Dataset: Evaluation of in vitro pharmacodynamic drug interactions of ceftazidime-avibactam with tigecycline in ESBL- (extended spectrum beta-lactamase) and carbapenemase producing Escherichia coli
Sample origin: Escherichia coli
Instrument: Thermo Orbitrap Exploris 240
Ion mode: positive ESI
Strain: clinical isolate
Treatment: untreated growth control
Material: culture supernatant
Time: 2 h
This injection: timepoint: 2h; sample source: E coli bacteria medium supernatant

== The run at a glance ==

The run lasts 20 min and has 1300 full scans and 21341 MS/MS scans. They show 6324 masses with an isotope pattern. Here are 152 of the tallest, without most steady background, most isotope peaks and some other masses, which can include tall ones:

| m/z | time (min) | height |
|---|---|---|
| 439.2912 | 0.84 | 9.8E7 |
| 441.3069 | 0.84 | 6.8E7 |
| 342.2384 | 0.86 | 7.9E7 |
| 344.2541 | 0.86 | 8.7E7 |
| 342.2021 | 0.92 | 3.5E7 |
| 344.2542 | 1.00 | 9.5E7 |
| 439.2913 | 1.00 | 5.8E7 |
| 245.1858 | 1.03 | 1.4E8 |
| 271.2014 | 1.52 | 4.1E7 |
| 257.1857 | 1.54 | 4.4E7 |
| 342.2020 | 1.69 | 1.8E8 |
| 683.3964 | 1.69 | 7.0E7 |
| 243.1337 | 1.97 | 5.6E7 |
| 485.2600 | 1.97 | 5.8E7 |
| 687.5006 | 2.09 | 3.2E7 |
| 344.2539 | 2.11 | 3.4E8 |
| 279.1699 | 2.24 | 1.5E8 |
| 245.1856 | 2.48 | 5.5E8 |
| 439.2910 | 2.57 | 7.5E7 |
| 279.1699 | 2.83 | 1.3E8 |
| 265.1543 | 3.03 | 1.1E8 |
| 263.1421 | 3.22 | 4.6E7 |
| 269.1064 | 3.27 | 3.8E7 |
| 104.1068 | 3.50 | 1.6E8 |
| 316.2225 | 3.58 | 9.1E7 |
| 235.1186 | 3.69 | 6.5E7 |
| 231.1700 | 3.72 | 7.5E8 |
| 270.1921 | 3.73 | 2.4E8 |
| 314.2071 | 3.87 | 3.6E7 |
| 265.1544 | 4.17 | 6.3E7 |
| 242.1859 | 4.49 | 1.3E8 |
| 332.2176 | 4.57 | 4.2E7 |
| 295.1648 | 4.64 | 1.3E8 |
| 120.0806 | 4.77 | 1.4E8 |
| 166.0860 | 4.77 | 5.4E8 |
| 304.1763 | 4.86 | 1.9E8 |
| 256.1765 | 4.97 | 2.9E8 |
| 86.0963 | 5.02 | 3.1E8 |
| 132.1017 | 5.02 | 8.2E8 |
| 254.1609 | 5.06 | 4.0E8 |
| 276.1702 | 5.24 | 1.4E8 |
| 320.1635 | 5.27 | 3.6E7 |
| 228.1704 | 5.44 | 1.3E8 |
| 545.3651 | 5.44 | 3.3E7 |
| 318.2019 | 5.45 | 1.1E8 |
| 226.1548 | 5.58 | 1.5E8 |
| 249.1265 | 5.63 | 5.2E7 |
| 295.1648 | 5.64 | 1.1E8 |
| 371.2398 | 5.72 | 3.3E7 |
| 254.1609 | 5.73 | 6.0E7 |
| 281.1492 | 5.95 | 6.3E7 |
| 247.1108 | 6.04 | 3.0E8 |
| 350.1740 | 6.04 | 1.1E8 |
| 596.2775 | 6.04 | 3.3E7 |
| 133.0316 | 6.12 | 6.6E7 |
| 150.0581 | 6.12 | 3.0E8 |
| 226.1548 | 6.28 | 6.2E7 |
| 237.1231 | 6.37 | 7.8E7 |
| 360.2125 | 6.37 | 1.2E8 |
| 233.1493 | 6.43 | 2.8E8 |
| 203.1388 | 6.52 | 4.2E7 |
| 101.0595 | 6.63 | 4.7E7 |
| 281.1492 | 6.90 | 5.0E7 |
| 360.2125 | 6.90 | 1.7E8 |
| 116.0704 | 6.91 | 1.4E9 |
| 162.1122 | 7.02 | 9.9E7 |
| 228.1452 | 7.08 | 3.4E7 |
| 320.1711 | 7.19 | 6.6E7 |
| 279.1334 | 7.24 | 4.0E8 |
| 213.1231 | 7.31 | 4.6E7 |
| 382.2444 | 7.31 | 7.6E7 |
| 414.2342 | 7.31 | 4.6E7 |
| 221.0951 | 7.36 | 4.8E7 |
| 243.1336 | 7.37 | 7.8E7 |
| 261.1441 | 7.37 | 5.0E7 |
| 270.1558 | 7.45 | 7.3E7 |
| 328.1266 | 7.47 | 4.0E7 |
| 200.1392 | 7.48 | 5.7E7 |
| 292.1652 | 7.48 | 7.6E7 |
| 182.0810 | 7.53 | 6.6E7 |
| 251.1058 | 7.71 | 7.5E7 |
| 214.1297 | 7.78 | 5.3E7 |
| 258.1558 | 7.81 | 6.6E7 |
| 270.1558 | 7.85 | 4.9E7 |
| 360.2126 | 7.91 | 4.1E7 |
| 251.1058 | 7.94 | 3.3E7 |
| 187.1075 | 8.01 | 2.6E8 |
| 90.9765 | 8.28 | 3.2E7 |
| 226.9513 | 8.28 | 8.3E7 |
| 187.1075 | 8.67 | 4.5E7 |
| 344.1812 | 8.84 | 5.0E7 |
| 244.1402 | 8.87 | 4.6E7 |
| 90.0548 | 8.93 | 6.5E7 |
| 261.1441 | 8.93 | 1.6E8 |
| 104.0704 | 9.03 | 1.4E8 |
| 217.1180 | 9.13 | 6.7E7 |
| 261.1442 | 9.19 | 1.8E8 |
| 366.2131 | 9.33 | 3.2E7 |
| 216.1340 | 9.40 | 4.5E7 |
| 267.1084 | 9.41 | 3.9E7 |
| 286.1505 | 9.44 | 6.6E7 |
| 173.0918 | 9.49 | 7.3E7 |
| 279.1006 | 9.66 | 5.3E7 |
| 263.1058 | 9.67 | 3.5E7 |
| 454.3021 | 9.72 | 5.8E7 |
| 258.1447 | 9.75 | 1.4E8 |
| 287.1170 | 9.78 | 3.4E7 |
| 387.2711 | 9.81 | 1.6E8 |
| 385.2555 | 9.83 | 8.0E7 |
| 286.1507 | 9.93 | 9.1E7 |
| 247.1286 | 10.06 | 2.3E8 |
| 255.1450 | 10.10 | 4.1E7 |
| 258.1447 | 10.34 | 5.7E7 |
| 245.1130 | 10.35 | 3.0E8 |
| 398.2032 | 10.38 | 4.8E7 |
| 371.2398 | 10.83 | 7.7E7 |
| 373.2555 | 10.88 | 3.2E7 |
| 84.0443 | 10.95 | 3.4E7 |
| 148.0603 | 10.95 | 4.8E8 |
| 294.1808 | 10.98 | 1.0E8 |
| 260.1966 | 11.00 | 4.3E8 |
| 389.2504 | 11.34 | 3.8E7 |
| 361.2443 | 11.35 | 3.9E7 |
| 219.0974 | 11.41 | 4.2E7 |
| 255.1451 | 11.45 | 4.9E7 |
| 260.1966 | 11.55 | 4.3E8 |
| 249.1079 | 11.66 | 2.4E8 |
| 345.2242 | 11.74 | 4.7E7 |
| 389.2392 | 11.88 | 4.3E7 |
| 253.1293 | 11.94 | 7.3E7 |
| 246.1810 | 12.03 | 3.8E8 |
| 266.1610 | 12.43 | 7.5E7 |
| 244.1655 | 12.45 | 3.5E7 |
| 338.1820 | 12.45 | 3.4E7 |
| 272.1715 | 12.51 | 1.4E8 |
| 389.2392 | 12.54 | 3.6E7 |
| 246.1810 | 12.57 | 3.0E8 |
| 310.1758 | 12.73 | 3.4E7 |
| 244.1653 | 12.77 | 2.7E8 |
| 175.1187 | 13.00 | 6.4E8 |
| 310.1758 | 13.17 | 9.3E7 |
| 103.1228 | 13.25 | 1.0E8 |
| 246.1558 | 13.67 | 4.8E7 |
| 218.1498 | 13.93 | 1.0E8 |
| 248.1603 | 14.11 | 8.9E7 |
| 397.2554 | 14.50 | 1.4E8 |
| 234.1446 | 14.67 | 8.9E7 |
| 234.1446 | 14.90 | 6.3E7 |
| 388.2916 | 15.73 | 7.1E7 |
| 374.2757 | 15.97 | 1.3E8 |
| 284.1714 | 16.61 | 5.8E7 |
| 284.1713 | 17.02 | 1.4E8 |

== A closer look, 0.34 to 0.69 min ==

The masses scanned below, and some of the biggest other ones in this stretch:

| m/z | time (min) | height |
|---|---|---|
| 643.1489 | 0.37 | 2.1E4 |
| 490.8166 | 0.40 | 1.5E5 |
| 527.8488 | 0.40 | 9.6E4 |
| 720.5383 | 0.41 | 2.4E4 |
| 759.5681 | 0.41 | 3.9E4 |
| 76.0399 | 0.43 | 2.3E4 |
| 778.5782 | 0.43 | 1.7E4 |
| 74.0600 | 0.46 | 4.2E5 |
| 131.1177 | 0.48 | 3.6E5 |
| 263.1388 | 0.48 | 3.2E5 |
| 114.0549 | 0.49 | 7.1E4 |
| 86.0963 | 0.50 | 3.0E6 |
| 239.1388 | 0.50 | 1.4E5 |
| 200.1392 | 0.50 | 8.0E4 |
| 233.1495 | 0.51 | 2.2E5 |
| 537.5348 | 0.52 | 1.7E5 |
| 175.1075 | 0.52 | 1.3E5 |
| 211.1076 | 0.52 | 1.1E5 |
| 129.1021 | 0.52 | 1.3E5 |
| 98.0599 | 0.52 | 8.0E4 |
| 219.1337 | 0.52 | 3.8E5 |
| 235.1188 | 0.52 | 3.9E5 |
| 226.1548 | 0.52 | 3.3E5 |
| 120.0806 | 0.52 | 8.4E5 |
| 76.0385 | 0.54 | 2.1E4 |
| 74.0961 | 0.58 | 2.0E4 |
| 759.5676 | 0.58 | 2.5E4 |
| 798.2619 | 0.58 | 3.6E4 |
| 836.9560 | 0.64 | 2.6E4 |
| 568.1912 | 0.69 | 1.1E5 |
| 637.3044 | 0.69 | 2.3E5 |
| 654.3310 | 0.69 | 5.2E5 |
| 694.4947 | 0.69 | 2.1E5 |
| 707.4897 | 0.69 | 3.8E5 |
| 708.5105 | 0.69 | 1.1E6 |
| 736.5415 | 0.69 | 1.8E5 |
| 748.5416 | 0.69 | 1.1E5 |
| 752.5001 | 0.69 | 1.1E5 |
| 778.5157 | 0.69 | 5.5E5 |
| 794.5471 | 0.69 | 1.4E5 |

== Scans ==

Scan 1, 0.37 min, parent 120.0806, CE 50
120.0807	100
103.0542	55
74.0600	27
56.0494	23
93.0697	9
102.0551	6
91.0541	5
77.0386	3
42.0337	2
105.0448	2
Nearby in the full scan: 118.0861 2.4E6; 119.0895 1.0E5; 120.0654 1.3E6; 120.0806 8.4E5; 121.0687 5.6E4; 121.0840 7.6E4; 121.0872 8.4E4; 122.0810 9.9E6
Ion formula C8H10N+; adduct and structure open. Possibly formed in the source. (p = 1.00).
Peak assignments: 42.0337 = C2H4N+ (C6H6 lost) | 56.0494 = C3H6N+ (C5H4 lost) | 77.0386 = C6H5+ (C2H5N lost) | 91.0541 = C7H7+ (CH3N lost) | 93.0697 = C7H9+ (HCN lost) | 103.0542 = C8H7+ (NH3 lost) | 120.0807 = C8H10N+ (precursor)

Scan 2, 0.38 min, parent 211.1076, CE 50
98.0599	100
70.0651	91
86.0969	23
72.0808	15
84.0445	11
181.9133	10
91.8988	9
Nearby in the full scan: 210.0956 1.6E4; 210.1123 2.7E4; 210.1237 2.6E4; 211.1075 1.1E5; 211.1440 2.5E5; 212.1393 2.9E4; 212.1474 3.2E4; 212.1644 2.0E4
Ion formula C10H15N2O3+; adduct and structure open. (p = 0.99).
Ranked candidates for C10H14N2O3 [M+H]+: 0.10 Cyclic-Pro-hyp, O=C1C2CC(O)CN2C(=O)C2CCCN12 | 0.90 not listed
Peak assignments: 70.0651 = C4H8N+ | 72.0808 = C4H10N+ | 84.0445 = C4H6NO+ | 86.0969 = C5H12N+ | 98.0599 = C5H8NO+

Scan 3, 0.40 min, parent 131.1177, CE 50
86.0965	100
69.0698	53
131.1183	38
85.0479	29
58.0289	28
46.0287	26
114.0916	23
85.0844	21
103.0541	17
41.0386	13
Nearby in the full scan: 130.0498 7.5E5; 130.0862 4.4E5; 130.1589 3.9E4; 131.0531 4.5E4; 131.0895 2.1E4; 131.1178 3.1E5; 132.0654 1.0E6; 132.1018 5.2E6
C6H15N2O+; most likely C6H14N2O as [M+H]+. No structure assigned. (p = 0.97). Likely class: Carboxylic acids and derivatives.
Ranked candidates for C6H14N2O [M+H]+: 0.45 N-(5-aminopentyl)formamide, NCCCCCNC=O | 0.55 not listed
Peak assignments: 41.0386 = C3H5+ (C3H10N2O lost) | 46.0287 = CH4NO+ (C5H11N lost) | 58.0289 = C2H4NO+ (C4H11N lost) | 69.0698 = C5H9+ (CH6N2O lost) | 86.0965 = C5H12N+ (CH3NO lost) | 114.0916 = C6H12NO+ (NH3 lost) | 131.1183 = C6H15N2O+ (precursor)

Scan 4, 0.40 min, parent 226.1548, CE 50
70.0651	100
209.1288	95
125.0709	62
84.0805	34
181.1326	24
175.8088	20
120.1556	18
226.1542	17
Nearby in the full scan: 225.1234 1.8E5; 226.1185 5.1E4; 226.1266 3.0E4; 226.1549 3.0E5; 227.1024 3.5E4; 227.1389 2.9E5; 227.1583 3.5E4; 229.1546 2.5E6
C11H20N3O2+; most likely C11H19N3O2 as [M+H]+. No structure assigned. (p = 0.81).
Peak assignments: 70.0651 = C4H8N+ | 84.0805 = C5H10N+ | 125.0709 = C6H9N2O+ | 181.1326 = C10H17N2O+ (CH3NO lost) | 209.1288 = C11H17N2O2+ (NH3 lost) | 226.1542 = C11H20N3O2+ (precursor)

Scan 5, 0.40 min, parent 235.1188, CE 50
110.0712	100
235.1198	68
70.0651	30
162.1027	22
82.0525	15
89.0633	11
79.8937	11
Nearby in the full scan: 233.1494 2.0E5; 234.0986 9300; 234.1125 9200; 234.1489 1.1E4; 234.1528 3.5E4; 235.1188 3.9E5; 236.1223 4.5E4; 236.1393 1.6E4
Ion formula C11H15N4O2+; adduct and structure open. (p = 1.00).
Peak assignments: 70.0651 = C4H8N+ | 110.0712 = C5H8N3+ | 162.1027 = C9H12N3+ (C2H3NO2 lost) | 235.1198 = C11H15N4O2+ (precursor)

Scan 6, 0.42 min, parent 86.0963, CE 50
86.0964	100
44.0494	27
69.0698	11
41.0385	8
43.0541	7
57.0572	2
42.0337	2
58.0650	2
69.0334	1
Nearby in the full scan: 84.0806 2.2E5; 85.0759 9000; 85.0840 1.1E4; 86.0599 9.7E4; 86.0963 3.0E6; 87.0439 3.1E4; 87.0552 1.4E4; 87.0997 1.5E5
Ion formula C5H12N+; adduct and structure open. Possibly formed in the source. (p = 1.00).
Peak assignments: 41.0385 = C3H5+ (C2H7N lost) | 42.0337 = C2H4N+ (C3H8 lost) | 43.0541 = C3H7+ (C2H5N lost) | 44.0494 = C2H6N+ (C3H6 lost) | 58.0650 = C3H8N+ (C2H4 lost) | 69.0698 = C5H9+ (NH3 lost) | 86.0964 = C5H12N+ (precursor)

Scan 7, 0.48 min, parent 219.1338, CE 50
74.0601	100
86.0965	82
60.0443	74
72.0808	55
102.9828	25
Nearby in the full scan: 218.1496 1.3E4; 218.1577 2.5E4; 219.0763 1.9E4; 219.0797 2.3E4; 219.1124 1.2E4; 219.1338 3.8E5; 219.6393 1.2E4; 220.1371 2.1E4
Ion formula C9H19N2O4+; adduct and structure open. (p = 1.00).
Peak assignments: 60.0443 = C2H6NO+ | 72.0808 = C4H10N+ | 74.0601 = C3H8NO+ | 86.0965 = C5H12N+

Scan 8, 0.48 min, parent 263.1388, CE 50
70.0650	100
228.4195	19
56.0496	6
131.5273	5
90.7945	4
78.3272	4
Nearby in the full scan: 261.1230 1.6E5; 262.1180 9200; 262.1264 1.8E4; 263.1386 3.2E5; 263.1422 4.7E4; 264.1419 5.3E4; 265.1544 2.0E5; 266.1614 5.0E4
C14H19N2O3+; most likely C14H18N2O3 as [M+H]+. No structure assigned. (p = 0.73).
Peak assignments: 56.0496 = C3H6N+ | 70.0650 = C4H8N+

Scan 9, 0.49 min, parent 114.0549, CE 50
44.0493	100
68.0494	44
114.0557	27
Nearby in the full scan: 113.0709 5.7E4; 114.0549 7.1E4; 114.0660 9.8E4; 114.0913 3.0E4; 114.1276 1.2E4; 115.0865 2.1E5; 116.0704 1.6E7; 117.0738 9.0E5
C5H8NO2+; most likely C5H7NO2 as [M+H]+. No structure assigned. (p = 0.83) The spectrum may be mixed.
Ranked candidates: 0.11 1-Pyrroline-5-carboxylic acid, O=C(O)C1CCC=N1 as [M+H]+ | 0.06 Acetic acid, 2-(prop-2-ynylamino)-, C#CCNCC(=O)O as [M+H]+ | 0.06 Propargylglycine, C#CCC(N)C(=O)O as [M+H]+ | 0.03 4-hydroxyproline, O=C(O)C1CC(O)CN1 as [M+H-H2O]+ | 0.74 not listed
Peak assignments: 44.0493 = C2H6N+ (C3H2O2 lost) | 68.0494 = C4H6N+ (CH2O2 lost) | 114.0557 = C5H8NO2+ (precursor)

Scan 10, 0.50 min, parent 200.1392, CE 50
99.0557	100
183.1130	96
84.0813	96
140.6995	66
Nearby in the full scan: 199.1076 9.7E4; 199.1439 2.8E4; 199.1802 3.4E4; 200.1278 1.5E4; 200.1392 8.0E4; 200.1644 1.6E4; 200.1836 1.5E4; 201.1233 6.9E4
Ion formula C9H18N3O2+; adduct and structure open. (p = 1.00).
Ranked candidates for C9H17N3O2 [M+H]+: 0.10 3-(4-aminobutyl)-6-methylpiperazine-2,5-dione, CC1NC(=O)C(CCCCN)NC1=O | 0.90 not listed
Peak assignments: 84.0813 = C5H10N+ | 99.0557 = C4H7N2O+ | 183.1130 = C9H15N2O2+ (NH3 lost)

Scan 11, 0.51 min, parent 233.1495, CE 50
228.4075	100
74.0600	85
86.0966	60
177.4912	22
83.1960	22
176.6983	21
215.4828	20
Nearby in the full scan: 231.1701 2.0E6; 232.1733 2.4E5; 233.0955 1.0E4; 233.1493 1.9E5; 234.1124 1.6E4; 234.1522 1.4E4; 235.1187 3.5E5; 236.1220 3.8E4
C10H21N2O4+; most likely C10H20N2O4 as [M+H]+. No structure assigned. Some main peaks are unassigned, so the spectrum may be mixed.

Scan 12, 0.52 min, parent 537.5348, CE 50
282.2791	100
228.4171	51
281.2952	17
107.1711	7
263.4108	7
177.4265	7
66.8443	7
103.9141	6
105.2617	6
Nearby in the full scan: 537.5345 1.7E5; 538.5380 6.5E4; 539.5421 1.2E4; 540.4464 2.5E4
Ion formula C34H69N2O2+; adduct and structure open. (p = 0.98).
Ranked candidates for C34H68N2O2 [M+H]+: 0.19 N-[2-(hexadecanoylamino)ethyl]hexadecanamide, CCCCCCCCCCCCCCCC(=O)NCCNC(=O)CCCCCCCCCCCCCCC | 0.05 2-hexyl-N-[2-(2-hexyldecanoylamino)ethyl]decanamide, CCCCCCCCC(CCCCCC)C(=O)NCCNC(=O)C(CCCCCC)CCCCCCCC | 0.76 not listed
Peak assignments: 281.2952 = C18H37N2+ | 282.2791 = C18H36NO+

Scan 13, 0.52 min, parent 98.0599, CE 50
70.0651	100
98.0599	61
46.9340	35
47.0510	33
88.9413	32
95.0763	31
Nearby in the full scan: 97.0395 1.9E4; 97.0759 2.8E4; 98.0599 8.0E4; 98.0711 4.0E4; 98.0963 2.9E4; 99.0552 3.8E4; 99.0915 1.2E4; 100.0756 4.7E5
Ion formula C5H8NO+; adduct and structure open.

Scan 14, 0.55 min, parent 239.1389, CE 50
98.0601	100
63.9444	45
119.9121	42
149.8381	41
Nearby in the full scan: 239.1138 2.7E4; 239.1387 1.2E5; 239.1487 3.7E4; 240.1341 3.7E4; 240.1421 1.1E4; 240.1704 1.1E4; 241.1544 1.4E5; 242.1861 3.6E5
Best ion formula, uncertain: C12H19N2O3+. Some main peaks are unassigned, so the spectrum may be mixed.

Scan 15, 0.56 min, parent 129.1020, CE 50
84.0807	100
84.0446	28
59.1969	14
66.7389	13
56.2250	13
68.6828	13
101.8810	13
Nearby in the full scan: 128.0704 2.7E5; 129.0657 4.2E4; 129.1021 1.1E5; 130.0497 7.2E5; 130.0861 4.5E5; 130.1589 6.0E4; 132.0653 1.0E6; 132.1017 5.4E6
C6H13N2O+; most likely C6H12N2O as [M+H]+. No structure assigned. (p = 0.86). Likely class: Carboxylic acids and derivatives.
Ranked candidates for C6H12N2O [M+H]+: 0.18 NC1CCCCNC1=O | 0.82 not listed
Peak assignments: 84.0446 = C4H6NO+ (C2H7N lost) | 84.0807 = C5H10N+ (CH3NO lost)

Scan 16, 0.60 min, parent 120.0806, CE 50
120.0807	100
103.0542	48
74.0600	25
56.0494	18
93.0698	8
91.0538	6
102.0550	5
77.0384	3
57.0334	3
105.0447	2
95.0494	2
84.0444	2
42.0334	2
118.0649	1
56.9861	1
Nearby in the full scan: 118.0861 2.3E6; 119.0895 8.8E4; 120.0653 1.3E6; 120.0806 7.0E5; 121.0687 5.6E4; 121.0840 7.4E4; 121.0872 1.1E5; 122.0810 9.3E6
Ion formula C8H10N+; adduct and structure open. Possibly formed in the source. (p = 1.00).
Peak assignments: 56.0494 = C3H6N+ (C5H4 lost) | 77.0384 = C6H5+ (C2H5N lost) | 91.0538 = C7H7+ (CH3N lost) | 93.0698 = C7H9+ (HCN lost) | 103.0542 = C8H7+ (NH3 lost) | 120.0807 = C8H10N+ (precursor)

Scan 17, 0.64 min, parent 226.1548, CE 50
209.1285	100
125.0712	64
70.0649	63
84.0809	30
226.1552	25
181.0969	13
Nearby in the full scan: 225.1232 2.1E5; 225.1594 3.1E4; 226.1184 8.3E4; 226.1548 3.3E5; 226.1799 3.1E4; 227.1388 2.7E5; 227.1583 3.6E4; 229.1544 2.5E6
C11H20N3O2+; most likely C11H19N3O2 as [M+H]+. No structure assigned. (p = 0.81).
Peak assignments: 70.0649 = C4H8N+ | 84.0809 = C5H10N+ | 125.0712 = C6H9N2O+ | 181.0969 = C9H13N2O2+ (C2H7N lost) | 209.1285 = C11H17N2O2+ (NH3 lost) | 226.1552 = C11H20N3O2+ (precursor)

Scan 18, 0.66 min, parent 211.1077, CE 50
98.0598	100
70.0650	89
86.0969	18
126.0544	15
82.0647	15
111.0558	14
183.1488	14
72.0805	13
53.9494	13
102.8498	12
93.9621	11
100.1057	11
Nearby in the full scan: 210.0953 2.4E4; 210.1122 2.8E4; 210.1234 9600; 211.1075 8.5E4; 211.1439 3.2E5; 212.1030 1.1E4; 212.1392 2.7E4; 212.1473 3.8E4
Ion formula C10H15N2O3+; adduct and structure open. (p = 0.99).
Ranked candidates for C10H14N2O3 [M+H]+: 0.10 Cyclic-Pro-hyp, O=C1C2CC(O)CN2C(=O)C2CCCN12 | 0.90 not listed
Peak assignments: 70.0650 = C4H8N+ | 72.0805 = C4H10N+ | 82.0647 = C5H8N+ | 86.0969 = C5H12N+ | 98.0598 = C5H8NO+ | 111.0558 = C5H7N2O+ | 126.0544 = C6H8NO2+ (C4H7NO lost)

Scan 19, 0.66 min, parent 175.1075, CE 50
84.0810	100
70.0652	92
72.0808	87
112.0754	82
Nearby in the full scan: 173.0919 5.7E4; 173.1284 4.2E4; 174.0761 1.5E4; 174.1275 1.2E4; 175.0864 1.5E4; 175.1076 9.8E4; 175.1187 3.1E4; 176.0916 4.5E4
Ion formula C7H15N2O3+; adduct and structure open. (p = 0.99).
Ranked candidates for C7H14N2O3 [M+H]+: 0.14 N-epsilon-Formyl-L-lysine, NC(CCCCNC=O)C(=O)O | 0.86 not listed
Peak assignments: 70.0652 = C4H8N+ | 72.0808 = C4H10N+ | 84.0810 = C5H10N+ (C2H5NO3 lost) | 112.0754 = C6H10NO+ (CH5NO2 lost)

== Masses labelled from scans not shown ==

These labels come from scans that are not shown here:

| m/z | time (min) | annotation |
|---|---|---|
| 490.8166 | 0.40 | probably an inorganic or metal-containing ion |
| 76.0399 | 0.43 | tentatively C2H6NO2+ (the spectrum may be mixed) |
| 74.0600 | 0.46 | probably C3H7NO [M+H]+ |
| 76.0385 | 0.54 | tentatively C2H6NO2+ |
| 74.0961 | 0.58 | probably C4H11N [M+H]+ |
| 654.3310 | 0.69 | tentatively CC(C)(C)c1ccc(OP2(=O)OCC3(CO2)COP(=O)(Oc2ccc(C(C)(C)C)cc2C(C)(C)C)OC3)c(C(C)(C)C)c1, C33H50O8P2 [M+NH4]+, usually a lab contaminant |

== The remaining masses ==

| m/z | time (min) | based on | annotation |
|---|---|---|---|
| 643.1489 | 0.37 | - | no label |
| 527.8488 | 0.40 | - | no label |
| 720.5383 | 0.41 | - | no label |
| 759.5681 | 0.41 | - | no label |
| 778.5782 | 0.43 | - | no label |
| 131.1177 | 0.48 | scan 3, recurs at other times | probably C6H14N2O [M+H]+ (perhaps background, or a peak's tail) |
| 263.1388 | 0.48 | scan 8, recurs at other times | probably C14H18N2O3 [M+H]+ (perhaps background, or a peak's tail) |
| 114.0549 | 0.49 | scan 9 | probably C5H7NO2 [M+H]+ (the spectrum may be mixed) |
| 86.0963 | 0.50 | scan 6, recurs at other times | C5H12N+ (perhaps background, or a peak's tail) |
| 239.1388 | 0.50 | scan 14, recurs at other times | tentatively C12H19N2O3+ (the spectrum may be mixed) (perhaps background, or a peak's tail) |
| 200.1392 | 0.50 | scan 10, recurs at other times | C9H18N3O2+ (perhaps background, or a peak's tail) |
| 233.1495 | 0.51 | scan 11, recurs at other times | probably C10H20N2O4 [M+H]+ (the spectrum may be mixed) (perhaps background, or a peak's tail) |
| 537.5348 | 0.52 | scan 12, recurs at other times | C34H69N2O2+ (perhaps background, or a peak's tail) |
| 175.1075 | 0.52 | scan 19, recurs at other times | C7H15N2O3+ (perhaps background, or a peak's tail) |
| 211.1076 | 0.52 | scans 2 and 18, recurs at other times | C10H15N2O3+ (perhaps background, or a peak's tail) |
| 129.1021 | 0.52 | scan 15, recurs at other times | probably C6H12N2O [M+H]+ (perhaps background, or a peak's tail) |
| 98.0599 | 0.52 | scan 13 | probably C5H8NO+ |
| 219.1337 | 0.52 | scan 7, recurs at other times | C9H19N2O4+ (perhaps background, or a peak's tail) |
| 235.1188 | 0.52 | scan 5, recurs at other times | C11H15N4O2+ (perhaps background, or a peak's tail) |
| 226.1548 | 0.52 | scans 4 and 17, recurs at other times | probably C11H19N3O2 [M+H]+ (perhaps background, or a peak's tail) |
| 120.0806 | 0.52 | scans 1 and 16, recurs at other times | C8H10N+ (perhaps background, or a peak's tail) |
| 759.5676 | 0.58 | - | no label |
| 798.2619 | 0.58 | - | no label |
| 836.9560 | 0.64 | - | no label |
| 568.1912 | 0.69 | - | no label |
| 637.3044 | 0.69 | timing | probably [M+H]+ of the molecule that gives 654.3310 (C33H50O8P2), usually a lab contaminant |
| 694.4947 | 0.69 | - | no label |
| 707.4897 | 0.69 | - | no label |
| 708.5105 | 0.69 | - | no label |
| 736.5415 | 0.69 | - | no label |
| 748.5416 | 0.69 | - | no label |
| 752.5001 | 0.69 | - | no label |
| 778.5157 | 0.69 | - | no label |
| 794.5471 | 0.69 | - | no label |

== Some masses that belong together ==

- At 0.69 min, 2 masses probably come from one molecule, tentatively CC(C)(C)c1ccc(OP2(=O)OCC3(CO2)COP(=O)(Oc2ccc(C(C)(C)C)cc2C(C)(C)C)OC3)c(C(C)(C)C)c1 (C33H50O8P2), usually a lab contaminant: 654.3310 [M+NH4]+ and 637.3044 [M+H]+.